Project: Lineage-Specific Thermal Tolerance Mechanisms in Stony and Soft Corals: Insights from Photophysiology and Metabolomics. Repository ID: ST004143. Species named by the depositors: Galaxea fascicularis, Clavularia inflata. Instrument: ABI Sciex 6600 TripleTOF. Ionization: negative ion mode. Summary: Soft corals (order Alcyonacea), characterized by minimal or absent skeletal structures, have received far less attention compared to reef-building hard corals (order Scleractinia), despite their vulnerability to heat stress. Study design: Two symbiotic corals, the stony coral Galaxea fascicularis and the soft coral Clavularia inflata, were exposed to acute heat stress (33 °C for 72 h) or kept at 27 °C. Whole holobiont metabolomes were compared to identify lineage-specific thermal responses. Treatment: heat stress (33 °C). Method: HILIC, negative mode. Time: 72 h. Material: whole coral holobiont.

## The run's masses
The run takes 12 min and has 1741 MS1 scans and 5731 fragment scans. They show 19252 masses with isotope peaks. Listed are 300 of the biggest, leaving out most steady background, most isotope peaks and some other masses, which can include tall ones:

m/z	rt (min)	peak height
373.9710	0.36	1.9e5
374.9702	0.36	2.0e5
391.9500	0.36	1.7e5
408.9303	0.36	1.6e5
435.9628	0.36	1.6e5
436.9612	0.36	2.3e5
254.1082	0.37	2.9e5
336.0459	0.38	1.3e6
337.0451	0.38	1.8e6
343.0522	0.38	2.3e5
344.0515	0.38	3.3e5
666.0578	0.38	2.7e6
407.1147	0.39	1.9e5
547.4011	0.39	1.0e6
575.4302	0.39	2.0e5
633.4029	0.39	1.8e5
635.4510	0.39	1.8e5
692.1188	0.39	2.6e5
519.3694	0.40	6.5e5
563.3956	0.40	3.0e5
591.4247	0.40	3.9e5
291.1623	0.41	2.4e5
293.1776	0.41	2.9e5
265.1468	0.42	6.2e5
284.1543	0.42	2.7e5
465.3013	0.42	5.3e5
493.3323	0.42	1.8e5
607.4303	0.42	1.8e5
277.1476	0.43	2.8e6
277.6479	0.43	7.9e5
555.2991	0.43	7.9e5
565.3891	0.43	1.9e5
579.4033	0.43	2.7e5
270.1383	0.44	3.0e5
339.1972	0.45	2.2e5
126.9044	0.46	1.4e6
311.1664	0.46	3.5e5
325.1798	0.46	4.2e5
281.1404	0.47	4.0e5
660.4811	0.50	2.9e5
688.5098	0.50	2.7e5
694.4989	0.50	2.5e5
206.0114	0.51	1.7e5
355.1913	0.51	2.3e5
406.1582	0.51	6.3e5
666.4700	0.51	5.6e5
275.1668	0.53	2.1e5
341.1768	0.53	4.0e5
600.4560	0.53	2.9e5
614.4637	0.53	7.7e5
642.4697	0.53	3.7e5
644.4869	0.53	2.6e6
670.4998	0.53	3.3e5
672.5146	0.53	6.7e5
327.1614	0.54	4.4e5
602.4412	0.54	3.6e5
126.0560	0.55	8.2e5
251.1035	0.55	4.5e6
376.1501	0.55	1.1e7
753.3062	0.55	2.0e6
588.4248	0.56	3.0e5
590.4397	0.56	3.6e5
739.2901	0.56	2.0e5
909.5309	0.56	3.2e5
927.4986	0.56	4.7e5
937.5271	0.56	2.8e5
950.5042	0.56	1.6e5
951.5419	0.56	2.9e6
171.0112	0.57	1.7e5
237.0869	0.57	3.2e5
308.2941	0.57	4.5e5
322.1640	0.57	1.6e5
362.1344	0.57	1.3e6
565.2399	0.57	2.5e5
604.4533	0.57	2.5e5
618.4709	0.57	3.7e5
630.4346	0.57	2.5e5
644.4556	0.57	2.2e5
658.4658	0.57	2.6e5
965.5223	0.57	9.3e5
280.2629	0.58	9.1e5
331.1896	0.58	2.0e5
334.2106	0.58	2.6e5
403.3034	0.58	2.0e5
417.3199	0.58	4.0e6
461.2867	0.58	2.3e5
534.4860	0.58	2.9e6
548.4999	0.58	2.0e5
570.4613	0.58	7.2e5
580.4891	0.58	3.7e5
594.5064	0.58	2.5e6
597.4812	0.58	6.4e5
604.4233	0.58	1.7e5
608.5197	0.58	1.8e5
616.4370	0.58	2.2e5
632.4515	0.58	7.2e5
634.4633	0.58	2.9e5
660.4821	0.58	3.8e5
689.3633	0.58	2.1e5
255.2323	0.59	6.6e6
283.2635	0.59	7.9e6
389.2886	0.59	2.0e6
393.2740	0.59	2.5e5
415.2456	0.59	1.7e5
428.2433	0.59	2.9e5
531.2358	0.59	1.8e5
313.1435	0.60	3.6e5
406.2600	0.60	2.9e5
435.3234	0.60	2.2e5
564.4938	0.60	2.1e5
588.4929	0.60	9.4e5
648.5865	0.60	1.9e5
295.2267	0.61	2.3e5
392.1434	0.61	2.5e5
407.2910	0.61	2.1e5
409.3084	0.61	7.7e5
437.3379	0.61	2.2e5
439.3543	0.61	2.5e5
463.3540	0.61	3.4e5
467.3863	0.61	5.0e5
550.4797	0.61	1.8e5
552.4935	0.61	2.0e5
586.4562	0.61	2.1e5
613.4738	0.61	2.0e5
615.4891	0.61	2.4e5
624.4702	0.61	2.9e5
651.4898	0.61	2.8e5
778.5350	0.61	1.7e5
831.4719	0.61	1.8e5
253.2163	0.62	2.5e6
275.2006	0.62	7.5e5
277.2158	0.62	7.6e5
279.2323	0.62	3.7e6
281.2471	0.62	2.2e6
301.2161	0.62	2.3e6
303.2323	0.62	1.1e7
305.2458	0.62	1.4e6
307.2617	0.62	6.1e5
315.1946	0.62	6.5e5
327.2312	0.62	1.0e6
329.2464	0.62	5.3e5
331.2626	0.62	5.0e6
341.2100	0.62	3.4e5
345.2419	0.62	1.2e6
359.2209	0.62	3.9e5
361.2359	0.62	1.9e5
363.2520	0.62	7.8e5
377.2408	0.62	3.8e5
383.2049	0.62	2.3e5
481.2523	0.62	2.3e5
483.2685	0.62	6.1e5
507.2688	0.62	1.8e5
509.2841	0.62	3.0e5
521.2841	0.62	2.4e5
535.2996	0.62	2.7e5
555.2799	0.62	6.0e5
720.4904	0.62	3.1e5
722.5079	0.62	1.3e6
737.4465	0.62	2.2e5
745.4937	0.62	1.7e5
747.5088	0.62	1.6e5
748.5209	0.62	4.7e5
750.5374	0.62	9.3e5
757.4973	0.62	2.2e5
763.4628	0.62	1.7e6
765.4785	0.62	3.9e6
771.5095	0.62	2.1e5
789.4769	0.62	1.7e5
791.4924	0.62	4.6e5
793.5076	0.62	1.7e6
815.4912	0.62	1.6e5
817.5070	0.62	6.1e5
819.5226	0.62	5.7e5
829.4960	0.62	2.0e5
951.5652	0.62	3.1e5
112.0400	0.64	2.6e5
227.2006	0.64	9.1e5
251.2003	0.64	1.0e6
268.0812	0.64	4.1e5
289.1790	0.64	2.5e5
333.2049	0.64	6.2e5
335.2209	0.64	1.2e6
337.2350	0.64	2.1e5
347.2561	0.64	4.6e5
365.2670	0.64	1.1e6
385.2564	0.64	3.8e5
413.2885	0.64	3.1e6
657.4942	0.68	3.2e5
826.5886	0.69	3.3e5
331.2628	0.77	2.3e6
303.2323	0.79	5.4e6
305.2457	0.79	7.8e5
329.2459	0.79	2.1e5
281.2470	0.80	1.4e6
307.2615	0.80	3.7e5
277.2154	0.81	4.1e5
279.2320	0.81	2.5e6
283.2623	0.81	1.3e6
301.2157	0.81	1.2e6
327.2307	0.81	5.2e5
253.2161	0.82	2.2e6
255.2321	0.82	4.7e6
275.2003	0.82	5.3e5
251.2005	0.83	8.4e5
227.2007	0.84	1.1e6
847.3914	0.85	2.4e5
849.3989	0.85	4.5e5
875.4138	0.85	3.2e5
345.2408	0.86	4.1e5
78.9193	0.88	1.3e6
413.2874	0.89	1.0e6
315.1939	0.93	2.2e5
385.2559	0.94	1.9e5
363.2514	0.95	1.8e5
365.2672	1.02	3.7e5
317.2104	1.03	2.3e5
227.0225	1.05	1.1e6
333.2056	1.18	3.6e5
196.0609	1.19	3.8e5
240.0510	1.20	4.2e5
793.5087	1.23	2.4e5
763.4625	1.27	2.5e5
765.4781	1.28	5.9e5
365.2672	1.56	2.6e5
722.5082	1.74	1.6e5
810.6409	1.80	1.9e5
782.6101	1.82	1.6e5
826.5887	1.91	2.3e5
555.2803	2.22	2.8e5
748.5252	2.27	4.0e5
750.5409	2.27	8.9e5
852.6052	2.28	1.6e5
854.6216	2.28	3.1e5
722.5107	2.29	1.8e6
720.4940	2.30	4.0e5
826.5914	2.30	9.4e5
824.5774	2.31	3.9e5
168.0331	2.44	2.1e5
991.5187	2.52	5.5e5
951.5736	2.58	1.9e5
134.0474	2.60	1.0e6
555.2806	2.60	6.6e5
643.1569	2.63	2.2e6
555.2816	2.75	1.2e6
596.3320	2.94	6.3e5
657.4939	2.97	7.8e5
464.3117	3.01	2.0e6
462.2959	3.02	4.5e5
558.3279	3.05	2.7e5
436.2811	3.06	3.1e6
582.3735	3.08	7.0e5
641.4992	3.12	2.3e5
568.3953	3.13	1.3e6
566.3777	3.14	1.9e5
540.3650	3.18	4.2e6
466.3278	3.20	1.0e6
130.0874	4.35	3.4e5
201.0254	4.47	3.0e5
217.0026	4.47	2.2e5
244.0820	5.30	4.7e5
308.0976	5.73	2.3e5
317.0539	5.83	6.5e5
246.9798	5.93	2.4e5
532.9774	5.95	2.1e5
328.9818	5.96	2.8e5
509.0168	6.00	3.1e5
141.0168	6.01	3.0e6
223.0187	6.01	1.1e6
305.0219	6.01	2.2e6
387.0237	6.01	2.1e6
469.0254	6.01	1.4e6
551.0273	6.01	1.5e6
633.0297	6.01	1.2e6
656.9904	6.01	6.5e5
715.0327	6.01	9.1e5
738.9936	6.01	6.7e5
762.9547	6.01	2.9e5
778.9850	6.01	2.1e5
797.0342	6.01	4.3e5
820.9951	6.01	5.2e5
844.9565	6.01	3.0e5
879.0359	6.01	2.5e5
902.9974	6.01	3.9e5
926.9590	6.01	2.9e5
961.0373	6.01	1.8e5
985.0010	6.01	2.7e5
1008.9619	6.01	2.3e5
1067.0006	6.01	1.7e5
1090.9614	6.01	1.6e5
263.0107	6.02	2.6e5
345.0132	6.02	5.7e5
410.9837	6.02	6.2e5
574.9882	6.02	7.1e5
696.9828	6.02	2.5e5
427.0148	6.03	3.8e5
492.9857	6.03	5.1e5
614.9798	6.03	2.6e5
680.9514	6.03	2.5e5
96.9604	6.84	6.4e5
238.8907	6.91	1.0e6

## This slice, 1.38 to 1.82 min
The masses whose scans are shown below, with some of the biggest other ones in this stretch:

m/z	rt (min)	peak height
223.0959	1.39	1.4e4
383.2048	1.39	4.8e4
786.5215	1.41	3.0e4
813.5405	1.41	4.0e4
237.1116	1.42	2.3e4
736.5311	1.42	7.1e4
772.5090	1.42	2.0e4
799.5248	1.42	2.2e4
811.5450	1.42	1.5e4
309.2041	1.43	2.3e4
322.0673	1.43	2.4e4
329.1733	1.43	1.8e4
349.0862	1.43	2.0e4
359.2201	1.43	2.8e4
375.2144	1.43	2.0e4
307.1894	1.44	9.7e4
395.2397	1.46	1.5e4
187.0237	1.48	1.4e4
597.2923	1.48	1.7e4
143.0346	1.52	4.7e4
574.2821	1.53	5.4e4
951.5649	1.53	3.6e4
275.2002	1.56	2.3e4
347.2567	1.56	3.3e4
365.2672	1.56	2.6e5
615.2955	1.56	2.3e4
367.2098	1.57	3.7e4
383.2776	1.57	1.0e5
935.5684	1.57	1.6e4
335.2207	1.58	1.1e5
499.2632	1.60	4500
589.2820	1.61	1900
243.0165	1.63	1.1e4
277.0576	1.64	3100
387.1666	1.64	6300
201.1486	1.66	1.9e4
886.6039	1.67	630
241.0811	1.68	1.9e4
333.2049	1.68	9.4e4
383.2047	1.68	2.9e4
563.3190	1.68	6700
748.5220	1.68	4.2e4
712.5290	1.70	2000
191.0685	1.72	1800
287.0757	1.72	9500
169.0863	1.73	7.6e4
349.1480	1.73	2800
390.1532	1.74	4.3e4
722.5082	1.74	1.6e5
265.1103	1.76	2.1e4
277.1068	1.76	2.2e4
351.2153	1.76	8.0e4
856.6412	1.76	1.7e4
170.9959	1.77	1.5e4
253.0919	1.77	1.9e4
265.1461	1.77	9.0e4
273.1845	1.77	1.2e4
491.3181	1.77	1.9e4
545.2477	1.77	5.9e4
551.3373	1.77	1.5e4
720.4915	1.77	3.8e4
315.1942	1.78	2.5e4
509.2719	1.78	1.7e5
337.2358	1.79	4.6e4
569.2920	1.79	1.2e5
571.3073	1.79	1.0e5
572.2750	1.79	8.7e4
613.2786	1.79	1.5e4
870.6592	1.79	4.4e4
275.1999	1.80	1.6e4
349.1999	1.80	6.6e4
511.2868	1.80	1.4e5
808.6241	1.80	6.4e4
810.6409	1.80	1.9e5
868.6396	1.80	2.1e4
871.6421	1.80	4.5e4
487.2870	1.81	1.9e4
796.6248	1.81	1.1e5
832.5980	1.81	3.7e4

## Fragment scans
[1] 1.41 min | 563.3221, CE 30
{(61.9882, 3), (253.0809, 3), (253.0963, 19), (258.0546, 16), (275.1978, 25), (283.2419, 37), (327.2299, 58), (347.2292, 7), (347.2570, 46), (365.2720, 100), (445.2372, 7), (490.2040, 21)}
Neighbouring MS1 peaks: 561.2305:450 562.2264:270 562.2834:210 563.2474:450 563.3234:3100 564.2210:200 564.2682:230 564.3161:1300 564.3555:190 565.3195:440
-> Ion formula probably C31H47O9-.
Annotated peaks:
  283.2419 C21H31-
  327.2299 C22H31O2-
  347.2570 C22H35O3-
  365.2720 C22H37O4-
  445.2372 C29H33O4-
Possible structures for C30H46O7 [M+HCOO]- (probability):
  Cucurbitacin F, CC(C)(O)C=CC(=O)C(C)(O)C1C(O)CC2(C)C3CC=C4C(CC(O)C(O)C4(C)C)C3(C)C(=O)CC12C: 14%
  not listed: 86%

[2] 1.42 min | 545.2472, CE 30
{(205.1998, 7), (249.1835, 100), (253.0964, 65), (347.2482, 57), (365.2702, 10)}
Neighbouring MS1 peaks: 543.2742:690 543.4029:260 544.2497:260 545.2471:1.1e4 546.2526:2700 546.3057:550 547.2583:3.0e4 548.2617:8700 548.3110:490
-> Likely the lipid MGMG 18:5 (C27H42O9, [M+Cl]-). This ion alone may not settle the call.
Annotated peaks:
  249.1835 C16H25O2-
  347.2482 C23H36Cl-
  365.2702 C22H37O4-

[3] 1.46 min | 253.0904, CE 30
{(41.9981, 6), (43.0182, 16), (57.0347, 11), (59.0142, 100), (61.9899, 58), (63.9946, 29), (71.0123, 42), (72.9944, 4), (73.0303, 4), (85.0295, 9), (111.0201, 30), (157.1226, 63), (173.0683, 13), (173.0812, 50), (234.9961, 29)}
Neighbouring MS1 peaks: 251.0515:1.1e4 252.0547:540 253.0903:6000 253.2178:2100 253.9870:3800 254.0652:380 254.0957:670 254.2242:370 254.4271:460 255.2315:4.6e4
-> By mass alone: 85.0295 C4H5O2-, 71.0123 C3H3O2-, 59.0142 C2H3O2-, 57.0347 C3H5O-, 43.0182 C2H3O-. No confident formula. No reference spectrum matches.

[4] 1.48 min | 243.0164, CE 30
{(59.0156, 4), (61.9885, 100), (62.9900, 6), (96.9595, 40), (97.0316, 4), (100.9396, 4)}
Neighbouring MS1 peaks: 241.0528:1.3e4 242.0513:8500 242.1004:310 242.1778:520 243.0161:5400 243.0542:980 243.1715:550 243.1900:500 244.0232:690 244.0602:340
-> Composition C6H11O8S-; not identified further. This scan alone may not settle the call. Some main peaks are unassigned, so the spectrum may be mixed.

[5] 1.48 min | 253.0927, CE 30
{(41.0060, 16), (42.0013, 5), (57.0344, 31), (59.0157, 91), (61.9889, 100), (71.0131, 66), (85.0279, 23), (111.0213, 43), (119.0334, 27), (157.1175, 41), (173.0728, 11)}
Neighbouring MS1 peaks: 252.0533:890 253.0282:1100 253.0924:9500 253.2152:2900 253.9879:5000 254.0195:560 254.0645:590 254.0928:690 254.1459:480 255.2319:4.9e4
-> By mass alone: 71.0131 C3H3O2-, 57.0344 C3H5O-. No confident formula. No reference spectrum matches.

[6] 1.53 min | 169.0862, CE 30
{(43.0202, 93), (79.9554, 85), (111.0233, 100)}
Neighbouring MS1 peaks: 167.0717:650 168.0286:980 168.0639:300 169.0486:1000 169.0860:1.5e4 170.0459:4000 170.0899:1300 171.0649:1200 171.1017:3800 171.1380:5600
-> Ion formula probably C9H13O3-.

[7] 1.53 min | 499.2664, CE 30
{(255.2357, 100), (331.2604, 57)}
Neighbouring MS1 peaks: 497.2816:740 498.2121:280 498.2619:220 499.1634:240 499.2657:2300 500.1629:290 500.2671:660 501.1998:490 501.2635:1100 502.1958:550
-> Ion formula probably C22H44O10P-. This ion alone may not settle the call.

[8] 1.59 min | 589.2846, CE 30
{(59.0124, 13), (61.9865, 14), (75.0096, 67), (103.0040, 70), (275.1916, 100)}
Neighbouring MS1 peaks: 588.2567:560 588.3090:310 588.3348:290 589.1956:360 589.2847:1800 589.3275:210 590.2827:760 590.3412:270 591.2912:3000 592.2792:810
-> The ion is best explained as C35H39F2N2O4-.
Annotated peaks:
  59.0124 C2H3O2-
  75.0096 C2H3O3-
  103.0040 C3H3O4-

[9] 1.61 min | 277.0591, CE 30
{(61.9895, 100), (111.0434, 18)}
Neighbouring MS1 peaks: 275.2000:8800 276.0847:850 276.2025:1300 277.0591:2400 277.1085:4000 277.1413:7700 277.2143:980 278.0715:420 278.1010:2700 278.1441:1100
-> Composition C10H14ClN2O5-; not identified further. This ion alone may not settle the call. The spectrum may be mixed.
Annotated peaks:
  111.0434 C6H7O2-

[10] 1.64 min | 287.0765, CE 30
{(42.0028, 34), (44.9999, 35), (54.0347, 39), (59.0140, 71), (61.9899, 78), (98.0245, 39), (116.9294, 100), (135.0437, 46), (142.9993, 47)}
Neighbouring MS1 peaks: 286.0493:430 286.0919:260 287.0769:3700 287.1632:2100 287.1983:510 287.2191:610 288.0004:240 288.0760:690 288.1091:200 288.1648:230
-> Composition C12H15O8-; not identified further. This scan alone may not settle the call. Some main peaks are unassigned, so the spectrum may be mixed. The spectrum may be mixed.

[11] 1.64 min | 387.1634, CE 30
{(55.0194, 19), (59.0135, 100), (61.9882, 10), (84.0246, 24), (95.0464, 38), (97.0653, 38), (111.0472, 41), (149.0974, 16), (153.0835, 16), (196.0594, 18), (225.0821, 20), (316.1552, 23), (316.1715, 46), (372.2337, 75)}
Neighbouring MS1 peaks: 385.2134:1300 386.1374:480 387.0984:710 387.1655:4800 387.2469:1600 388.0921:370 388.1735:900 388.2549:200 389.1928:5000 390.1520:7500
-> By mass alone: 59.0135 C2H3O2-, 55.0194 C3H3O-. No confident formula. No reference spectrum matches.

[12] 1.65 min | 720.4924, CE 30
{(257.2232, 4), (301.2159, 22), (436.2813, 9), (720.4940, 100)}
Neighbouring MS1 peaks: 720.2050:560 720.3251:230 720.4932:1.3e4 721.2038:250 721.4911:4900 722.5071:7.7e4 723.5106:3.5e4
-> A weak lead: PE O-36:6, C41H72NO7P, [M-H]-.
Annotated peaks:
  301.2159 C20H29O2-
  436.2813 C21H43NO6P-
  720.4940 C41H71NO7P- precursor

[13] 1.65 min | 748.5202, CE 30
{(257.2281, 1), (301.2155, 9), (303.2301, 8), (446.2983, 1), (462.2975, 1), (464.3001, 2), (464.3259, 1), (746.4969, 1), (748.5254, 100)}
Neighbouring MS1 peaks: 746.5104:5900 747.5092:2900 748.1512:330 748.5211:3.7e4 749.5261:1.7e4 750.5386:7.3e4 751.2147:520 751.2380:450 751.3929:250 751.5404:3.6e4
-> Likely formula C43H76NO7P ([M-H]-, ion C43H75NO7P-). Likely class: Glycerophospholipids.
Annotated peaks:
  257.2281 C19H29-
  301.2155 C20H29O2-
  303.2301 C20H31O2-
  462.2975 C23H45NO6P-
  748.5254 C43H75NO7P- precursor

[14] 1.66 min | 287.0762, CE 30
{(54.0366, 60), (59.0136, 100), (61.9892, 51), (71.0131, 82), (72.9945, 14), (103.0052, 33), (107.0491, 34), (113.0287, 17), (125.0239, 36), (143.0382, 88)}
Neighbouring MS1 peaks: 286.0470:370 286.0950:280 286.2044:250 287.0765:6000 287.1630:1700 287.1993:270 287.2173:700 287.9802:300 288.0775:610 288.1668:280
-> Ion formula probably C12H15O8-.
Annotated peaks:
  59.0136 C2H3O2-
  71.0131 C3H3O2-
  72.9945 C2HO3-
  107.0491 C7H7O-
  125.0239 C6H5O3-

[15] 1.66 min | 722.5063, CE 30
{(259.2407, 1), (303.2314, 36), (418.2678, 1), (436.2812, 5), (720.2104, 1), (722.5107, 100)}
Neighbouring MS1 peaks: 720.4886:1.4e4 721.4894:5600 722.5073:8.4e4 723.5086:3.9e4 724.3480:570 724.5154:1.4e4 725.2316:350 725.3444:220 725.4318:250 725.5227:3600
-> Likely formula C41H74NO7P ([M-H]-, ion C41H73NO7P-).
Annotated peaks:
  303.2314 C20H31O2-
  436.2812 C21H43NO6P-
  722.5107 C41H73NO7P- precursor

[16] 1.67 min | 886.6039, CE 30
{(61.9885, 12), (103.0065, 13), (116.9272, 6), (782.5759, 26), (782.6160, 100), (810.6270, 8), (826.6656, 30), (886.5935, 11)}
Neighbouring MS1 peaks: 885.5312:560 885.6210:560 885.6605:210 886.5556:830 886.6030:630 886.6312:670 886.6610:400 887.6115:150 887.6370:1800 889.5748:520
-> Ion formula probably C48H89NO11P-. This ion alone may not settle the call. The spectrum may be mixed.

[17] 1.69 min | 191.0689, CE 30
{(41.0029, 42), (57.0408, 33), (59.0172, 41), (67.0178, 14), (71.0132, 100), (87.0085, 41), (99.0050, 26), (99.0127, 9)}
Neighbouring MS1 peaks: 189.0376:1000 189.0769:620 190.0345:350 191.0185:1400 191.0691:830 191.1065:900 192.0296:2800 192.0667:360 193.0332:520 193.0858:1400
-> Likely formula C9H14O3 ([M+Na-2H]-, ion C9H12NaO3-). This ion alone may not settle the call. The spectrum may be mixed.
Annotated peaks:
  41.0029 C2HO-
  71.0132 C3H3O2-
  87.0085 C3H3O3-
  99.0050 C2H4NaO3-

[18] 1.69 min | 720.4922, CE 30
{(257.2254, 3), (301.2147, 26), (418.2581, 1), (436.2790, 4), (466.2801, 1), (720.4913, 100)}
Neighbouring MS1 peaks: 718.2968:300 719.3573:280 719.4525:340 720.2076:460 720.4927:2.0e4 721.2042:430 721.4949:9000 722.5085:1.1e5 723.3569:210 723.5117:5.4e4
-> A weak lead: PE O-36:6, C41H72NO7P, [M-H]-.
Annotated peaks:
  257.2254 C19H29-
  301.2147 C20H29O2-
  436.2790 C21H43NO6P-
  720.4913 C41H71NO7P- precursor

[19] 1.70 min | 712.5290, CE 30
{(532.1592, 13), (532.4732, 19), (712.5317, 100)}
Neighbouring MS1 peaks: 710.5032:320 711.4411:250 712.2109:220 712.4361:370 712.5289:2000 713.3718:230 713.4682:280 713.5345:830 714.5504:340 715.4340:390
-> Likely the lipid HexCer 34:2;O3 (C40H75NO9, [M-H]-). This scan alone may not settle the call.
Annotated peaks:
  532.4732 C34H62NO3-
  712.5317 C40H74NO9- precursor

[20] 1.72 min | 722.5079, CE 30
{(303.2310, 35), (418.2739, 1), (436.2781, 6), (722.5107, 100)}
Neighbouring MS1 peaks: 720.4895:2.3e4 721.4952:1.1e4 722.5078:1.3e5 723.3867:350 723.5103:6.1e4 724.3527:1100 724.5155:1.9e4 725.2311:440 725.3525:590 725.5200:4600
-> Likely formula C41H74NO7P ([M-H]-, ion C41H73NO7P-). Likely class: Glycerophospholipids.
Annotated peaks:
  303.2310 C20H31O2-
  722.5107 C41H73NO7P- precursor

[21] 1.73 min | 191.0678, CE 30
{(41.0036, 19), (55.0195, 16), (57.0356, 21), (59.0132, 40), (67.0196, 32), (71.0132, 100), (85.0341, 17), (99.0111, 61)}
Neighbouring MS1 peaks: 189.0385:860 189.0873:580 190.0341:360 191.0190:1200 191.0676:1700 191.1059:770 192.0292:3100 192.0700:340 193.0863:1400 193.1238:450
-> Likely formula C9H14O3 ([M+Na-2H]-, ion C9H12NaO3-). This ion alone may not settle the call.
Annotated peaks:
  41.0036 C2HO-
  55.0195 C3H3O-
  57.0356 C3H5O-
  59.0132 C2H3O2-
  67.0196 C4H3O-
  71.0132 C3H3O2-

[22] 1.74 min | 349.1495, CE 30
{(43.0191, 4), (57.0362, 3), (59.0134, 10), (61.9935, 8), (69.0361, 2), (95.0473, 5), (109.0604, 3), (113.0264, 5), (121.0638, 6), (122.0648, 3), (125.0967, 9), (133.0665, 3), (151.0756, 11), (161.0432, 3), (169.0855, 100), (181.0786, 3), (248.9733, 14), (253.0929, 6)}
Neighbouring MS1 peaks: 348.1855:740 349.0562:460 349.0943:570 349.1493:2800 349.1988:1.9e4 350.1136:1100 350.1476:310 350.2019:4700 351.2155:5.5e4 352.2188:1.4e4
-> Ion formula probably C15H25O9-. This ion alone may not settle the call. The spectrum may be mixed.
Annotated peaks:
  59.0134 C2H3O2-
  125.0967 C8H13O-
  151.0756 C9H11O2-
  169.0855 C9H13O3-
  253.0929 C9H17O8-

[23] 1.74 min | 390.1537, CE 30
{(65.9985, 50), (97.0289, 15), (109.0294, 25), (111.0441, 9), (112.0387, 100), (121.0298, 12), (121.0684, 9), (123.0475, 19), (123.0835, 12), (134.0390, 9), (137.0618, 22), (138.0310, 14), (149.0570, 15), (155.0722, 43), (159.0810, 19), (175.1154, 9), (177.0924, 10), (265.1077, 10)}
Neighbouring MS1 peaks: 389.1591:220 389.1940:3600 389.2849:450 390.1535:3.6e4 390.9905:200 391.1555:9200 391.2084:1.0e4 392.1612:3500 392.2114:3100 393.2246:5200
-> Likely formula C20H25NO7 ([M-H]-, ion C20H24NO7-).
Annotated peaks:
  65.9985 C3NO-
  97.0289 C5H5O2-
  109.0294 C6H5O2-
  111.0441 C6H7O2-
  112.0387 C5H6NO2-
  121.0298 C7H5O2-
  137.0618 C8H9O2-
  155.0722 C8H11O3-
  159.0810 C11H11O-
  177.0924 C11H13O2-
  265.1077 C14H17O5-

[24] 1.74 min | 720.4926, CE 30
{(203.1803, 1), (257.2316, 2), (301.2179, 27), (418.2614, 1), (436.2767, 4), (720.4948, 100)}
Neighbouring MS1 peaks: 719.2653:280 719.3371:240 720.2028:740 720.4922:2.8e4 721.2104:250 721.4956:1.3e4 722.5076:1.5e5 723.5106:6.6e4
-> A weak lead: PE O-36:6, C41H72NO7P, [M-H]-.
Annotated peaks:
  301.2179 C20H29O2-
  720.4948 C41H71NO7P- precursor

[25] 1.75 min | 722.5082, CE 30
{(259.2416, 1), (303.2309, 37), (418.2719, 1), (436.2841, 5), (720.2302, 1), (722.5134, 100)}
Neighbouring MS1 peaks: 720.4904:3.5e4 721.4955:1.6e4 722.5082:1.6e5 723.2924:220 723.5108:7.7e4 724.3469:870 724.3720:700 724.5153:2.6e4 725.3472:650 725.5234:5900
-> Likely formula C41H74NO7P ([M-H]-, ion C41H73NO7P-). Likely class: Glycerophospholipids.
Annotated peaks:
  303.2309 C20H31O2-
  436.2841 C21H43NO6P-
  722.5134 C41H73NO7P- precursor

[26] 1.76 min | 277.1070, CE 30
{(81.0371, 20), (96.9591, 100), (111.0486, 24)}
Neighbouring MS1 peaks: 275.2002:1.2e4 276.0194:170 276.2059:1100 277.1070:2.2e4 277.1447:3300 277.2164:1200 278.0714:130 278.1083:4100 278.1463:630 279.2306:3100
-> Ion formula probably C15H17O5-. Some main peaks are unassigned, so the spectrum may be mixed.

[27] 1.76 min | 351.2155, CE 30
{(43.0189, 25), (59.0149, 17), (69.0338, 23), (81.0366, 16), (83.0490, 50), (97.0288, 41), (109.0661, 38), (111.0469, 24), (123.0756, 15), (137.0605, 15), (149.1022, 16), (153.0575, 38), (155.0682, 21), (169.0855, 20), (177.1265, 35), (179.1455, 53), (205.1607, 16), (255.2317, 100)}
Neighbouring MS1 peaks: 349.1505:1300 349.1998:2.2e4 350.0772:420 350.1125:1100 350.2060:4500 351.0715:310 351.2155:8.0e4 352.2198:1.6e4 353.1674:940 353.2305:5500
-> Ion formula probably C20H31O5-.
Annotated peaks:
  43.0189 C2H3O-
  59.0149 C2H3O2-
  69.0338 C4H5O-
  83.0490 C5H7O-
  97.0288 C5H5O2-
  109.0661 C7H9O-
  137.0605 C8H9O2-
  169.0855 C9H13O3-
  177.1265 C12H17O-
  179.1455 C12H19O-
  205.1607 C14H21O-

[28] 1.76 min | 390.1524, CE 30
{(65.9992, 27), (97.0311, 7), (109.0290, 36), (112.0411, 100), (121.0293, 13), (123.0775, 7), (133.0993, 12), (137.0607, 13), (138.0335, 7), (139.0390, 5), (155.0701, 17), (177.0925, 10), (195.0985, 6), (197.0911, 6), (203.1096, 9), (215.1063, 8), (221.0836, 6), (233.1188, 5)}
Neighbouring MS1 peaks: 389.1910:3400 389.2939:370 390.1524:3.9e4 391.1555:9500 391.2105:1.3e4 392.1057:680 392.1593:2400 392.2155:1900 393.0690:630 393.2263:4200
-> Likely formula C20H25NO7 ([M-H]-, ion C20H24NO7-).
Annotated peaks:
  65.9992 C3NO-
  109.0290 C6H5O2-
  112.0411 C5H6NO2-
  121.0293 C7H5O2-
  137.0607 C8H9O2-
  139.0390 C7H7O3-
  155.0701 C8H11O3-
  177.0925 C11H13O2-
  215.1063 C14H15O2-
  233.1188 C14H17O3-

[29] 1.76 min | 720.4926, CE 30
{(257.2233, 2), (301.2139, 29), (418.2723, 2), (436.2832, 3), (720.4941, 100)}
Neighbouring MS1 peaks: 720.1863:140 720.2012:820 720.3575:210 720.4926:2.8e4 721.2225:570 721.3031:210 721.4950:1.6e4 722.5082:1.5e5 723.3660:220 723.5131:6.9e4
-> A weak lead: PE O-36:6, C41H72NO7P, [M-H]-.
Annotated peaks:
  301.2139 C20H29O2-
  418.2723 C21H41NO5P-
  436.2832 C21H43NO6P-
  720.4941 C41H71NO7P- precursor

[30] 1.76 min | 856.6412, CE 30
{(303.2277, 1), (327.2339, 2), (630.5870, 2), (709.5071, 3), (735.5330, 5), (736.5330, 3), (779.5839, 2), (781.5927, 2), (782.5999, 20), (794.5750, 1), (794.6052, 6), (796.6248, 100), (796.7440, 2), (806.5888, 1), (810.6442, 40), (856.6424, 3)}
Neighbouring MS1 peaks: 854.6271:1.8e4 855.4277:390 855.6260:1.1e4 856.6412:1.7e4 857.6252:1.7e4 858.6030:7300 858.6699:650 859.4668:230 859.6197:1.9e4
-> Ion formula probably C48H91NO9P-. Likely class: Glycerophospholipids.
Annotated peaks:
  782.5999 C45H85NO7P-
  794.6052 C46H85NO7P-
  796.6248 C46H87NO7P-
  856.6424 C48H91NO9P- precursor

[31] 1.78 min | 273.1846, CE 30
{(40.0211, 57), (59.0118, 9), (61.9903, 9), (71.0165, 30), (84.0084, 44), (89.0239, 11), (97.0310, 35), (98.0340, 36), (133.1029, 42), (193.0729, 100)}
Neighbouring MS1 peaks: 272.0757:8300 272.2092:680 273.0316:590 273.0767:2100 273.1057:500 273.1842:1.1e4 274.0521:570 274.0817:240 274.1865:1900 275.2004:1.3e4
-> Ion formula probably C18H25O2-. This ion alone may not settle the call. Some main peaks are unassigned, so the spectrum may be mixed.

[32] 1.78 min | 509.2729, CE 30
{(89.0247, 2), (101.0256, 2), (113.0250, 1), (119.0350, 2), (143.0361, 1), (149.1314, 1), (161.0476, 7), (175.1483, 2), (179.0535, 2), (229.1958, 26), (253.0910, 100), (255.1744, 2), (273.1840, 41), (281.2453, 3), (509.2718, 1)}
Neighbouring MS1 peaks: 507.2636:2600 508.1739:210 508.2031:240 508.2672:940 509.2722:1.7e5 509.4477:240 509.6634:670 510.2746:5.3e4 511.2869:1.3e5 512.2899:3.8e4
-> This mass peaks at the same time as that of scan 2, and the two masses fit one molecule, C27H42O9, as [M+Cl]- there and [M-H]- here. Likely the lipid MGMG 18:5 (C27H42O9, [M-H]-).
Annotated peaks:
  229.1958 C17H25-
  253.0910 C9H17O8-
  273.1840 C18H25O2-
  509.2718 C27H41O9- precursor

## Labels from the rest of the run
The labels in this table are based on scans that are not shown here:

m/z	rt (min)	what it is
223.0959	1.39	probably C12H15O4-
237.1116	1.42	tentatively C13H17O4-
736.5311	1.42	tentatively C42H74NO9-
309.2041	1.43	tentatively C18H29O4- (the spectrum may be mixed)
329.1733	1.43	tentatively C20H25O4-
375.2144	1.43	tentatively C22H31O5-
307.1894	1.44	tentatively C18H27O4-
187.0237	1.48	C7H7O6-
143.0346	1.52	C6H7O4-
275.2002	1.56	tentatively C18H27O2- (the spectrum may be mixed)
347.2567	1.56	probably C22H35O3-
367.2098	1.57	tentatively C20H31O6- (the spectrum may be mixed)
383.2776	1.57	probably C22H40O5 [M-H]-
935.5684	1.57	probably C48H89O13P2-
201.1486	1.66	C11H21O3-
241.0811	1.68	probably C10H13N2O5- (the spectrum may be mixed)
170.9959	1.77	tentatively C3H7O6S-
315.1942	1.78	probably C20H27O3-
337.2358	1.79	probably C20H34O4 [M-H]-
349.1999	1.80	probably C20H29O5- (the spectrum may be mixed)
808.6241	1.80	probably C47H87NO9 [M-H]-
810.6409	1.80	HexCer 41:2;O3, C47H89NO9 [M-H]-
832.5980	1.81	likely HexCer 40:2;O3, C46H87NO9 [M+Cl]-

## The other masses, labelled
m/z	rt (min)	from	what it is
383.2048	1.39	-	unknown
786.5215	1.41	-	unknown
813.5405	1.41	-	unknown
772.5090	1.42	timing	probably [M+Cl]- of the molecule that gives 736.5311 (tentatively C42H75NO9)
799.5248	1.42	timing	probably [M+NO3]- of the molecule that gives 736.5311 (tentatively C42H75NO9)
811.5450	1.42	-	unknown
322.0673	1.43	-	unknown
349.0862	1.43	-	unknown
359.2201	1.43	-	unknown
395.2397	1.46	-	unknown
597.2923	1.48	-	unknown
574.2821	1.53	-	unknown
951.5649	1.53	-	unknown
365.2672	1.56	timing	probably [M-H-H2O]- of the molecule that gives 383.2776 (C22H40O5)
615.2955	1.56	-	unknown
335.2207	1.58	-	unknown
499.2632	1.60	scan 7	tentatively C22H44O10P-
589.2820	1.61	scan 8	C35H39F2N2O4-
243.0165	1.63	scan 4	probably C6H11O8S- (the spectrum may be mixed)
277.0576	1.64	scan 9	probably C10H14ClN2O5- (the spectrum may be mixed)
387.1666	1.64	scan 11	unknown
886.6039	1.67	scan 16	tentatively C48H89NO11P- (the spectrum may be mixed)
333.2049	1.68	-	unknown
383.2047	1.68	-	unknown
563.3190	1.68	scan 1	tentatively C31H47O9-
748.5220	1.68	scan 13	probably C43H76NO7P [M-H]-
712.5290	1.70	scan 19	likely HexCer 34:2;O3, C40H75NO9 [M-H]-
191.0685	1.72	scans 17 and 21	probably C9H14O3 [M+Na-2H]- (the spectrum may be mixed)
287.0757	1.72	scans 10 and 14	probably C12H15O8- (the spectrum may be mixed)
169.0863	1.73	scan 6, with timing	C9H13O3-, probably an in-source fragment of the molecule that gives 351.2153 (tentatively C20H31O5-)
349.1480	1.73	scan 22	tentatively C15H25O9- (the spectrum may be mixed)
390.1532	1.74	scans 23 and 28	probably C20H25NO7 [M-H]-
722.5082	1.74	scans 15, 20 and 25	probably C41H74NO7P [M-H]-
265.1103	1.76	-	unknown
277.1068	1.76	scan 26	tentatively C15H17O5- (the spectrum may be mixed)
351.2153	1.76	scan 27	tentatively C20H31O5-
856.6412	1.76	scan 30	tentatively C48H91NO9P-
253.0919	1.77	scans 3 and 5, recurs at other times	unknown (perhaps background, or a peak's tail)
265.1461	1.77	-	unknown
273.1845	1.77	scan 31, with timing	C18H25O2-, probably an in-source fragment of the molecule that gives 509.2719 (likely MGMG 18:5)
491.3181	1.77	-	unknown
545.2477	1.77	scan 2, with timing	probably [M+Cl]- of the molecule that gives 509.2719 (likely MGMG 18:5)
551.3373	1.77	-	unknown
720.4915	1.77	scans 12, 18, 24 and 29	tentatively PE O-36:6, C41H72NO7P [M-H]-
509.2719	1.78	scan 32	likely MGMG 18:5, C27H42O9 [M-H]-
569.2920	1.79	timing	probably [M+CH3COO]- of the molecule that gives 509.2719 (likely MGMG 18:5)
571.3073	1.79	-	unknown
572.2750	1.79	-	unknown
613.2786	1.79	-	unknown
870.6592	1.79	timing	probably [M+CH3COO]- of the molecule that gives 810.6409 (HexCer 41:2;O3)
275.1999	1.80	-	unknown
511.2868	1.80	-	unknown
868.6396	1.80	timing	probably [M+CH3COO]- of the molecule that gives 808.6241 (C47H87NO9)
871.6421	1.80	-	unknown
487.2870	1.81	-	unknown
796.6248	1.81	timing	probably [M-H]- of the molecule that gives 832.5980 (likely HexCer 40:2;O3)

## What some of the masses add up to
- At 1.42 min, 3 masses probably come from one molecule, C42H75NO9: 736.5311 [M-H]-, 772.5090 [M+Cl]- and 799.5248 [M+NO3]-.
- At 1.57 min, 2 masses probably come from one molecule, C22H40O5: 383.2776 [M-H]- and 365.2672 [M-H-H2O]-.
- At 1.78 min, 4 masses probably come from one molecule, likely MGMG 18:5 (C27H42O9): 509.2719 [M-H]-, 569.2920 [M+CH3COO]-, 545.2477 [M+Cl]- and 273.1845 fragment.
- At 1.80 min, 2 masses probably come from one molecule, HexCer 41:2;O3 (C47H89NO9): 810.6409 [M-H]- and 870.6592 [M+CH3COO]-.
- At 1.80 min, 2 masses probably come from one molecule, C47H87NO9: 808.6241 [M-H]- and 868.6396 [M+CH3COO]-.
- At 1.81 min, 2 masses probably come from one molecule, likely HexCer 40:2;O3 (C46H87NO9): 832.5980 [M+Cl]- and 796.6248 [M-H]-.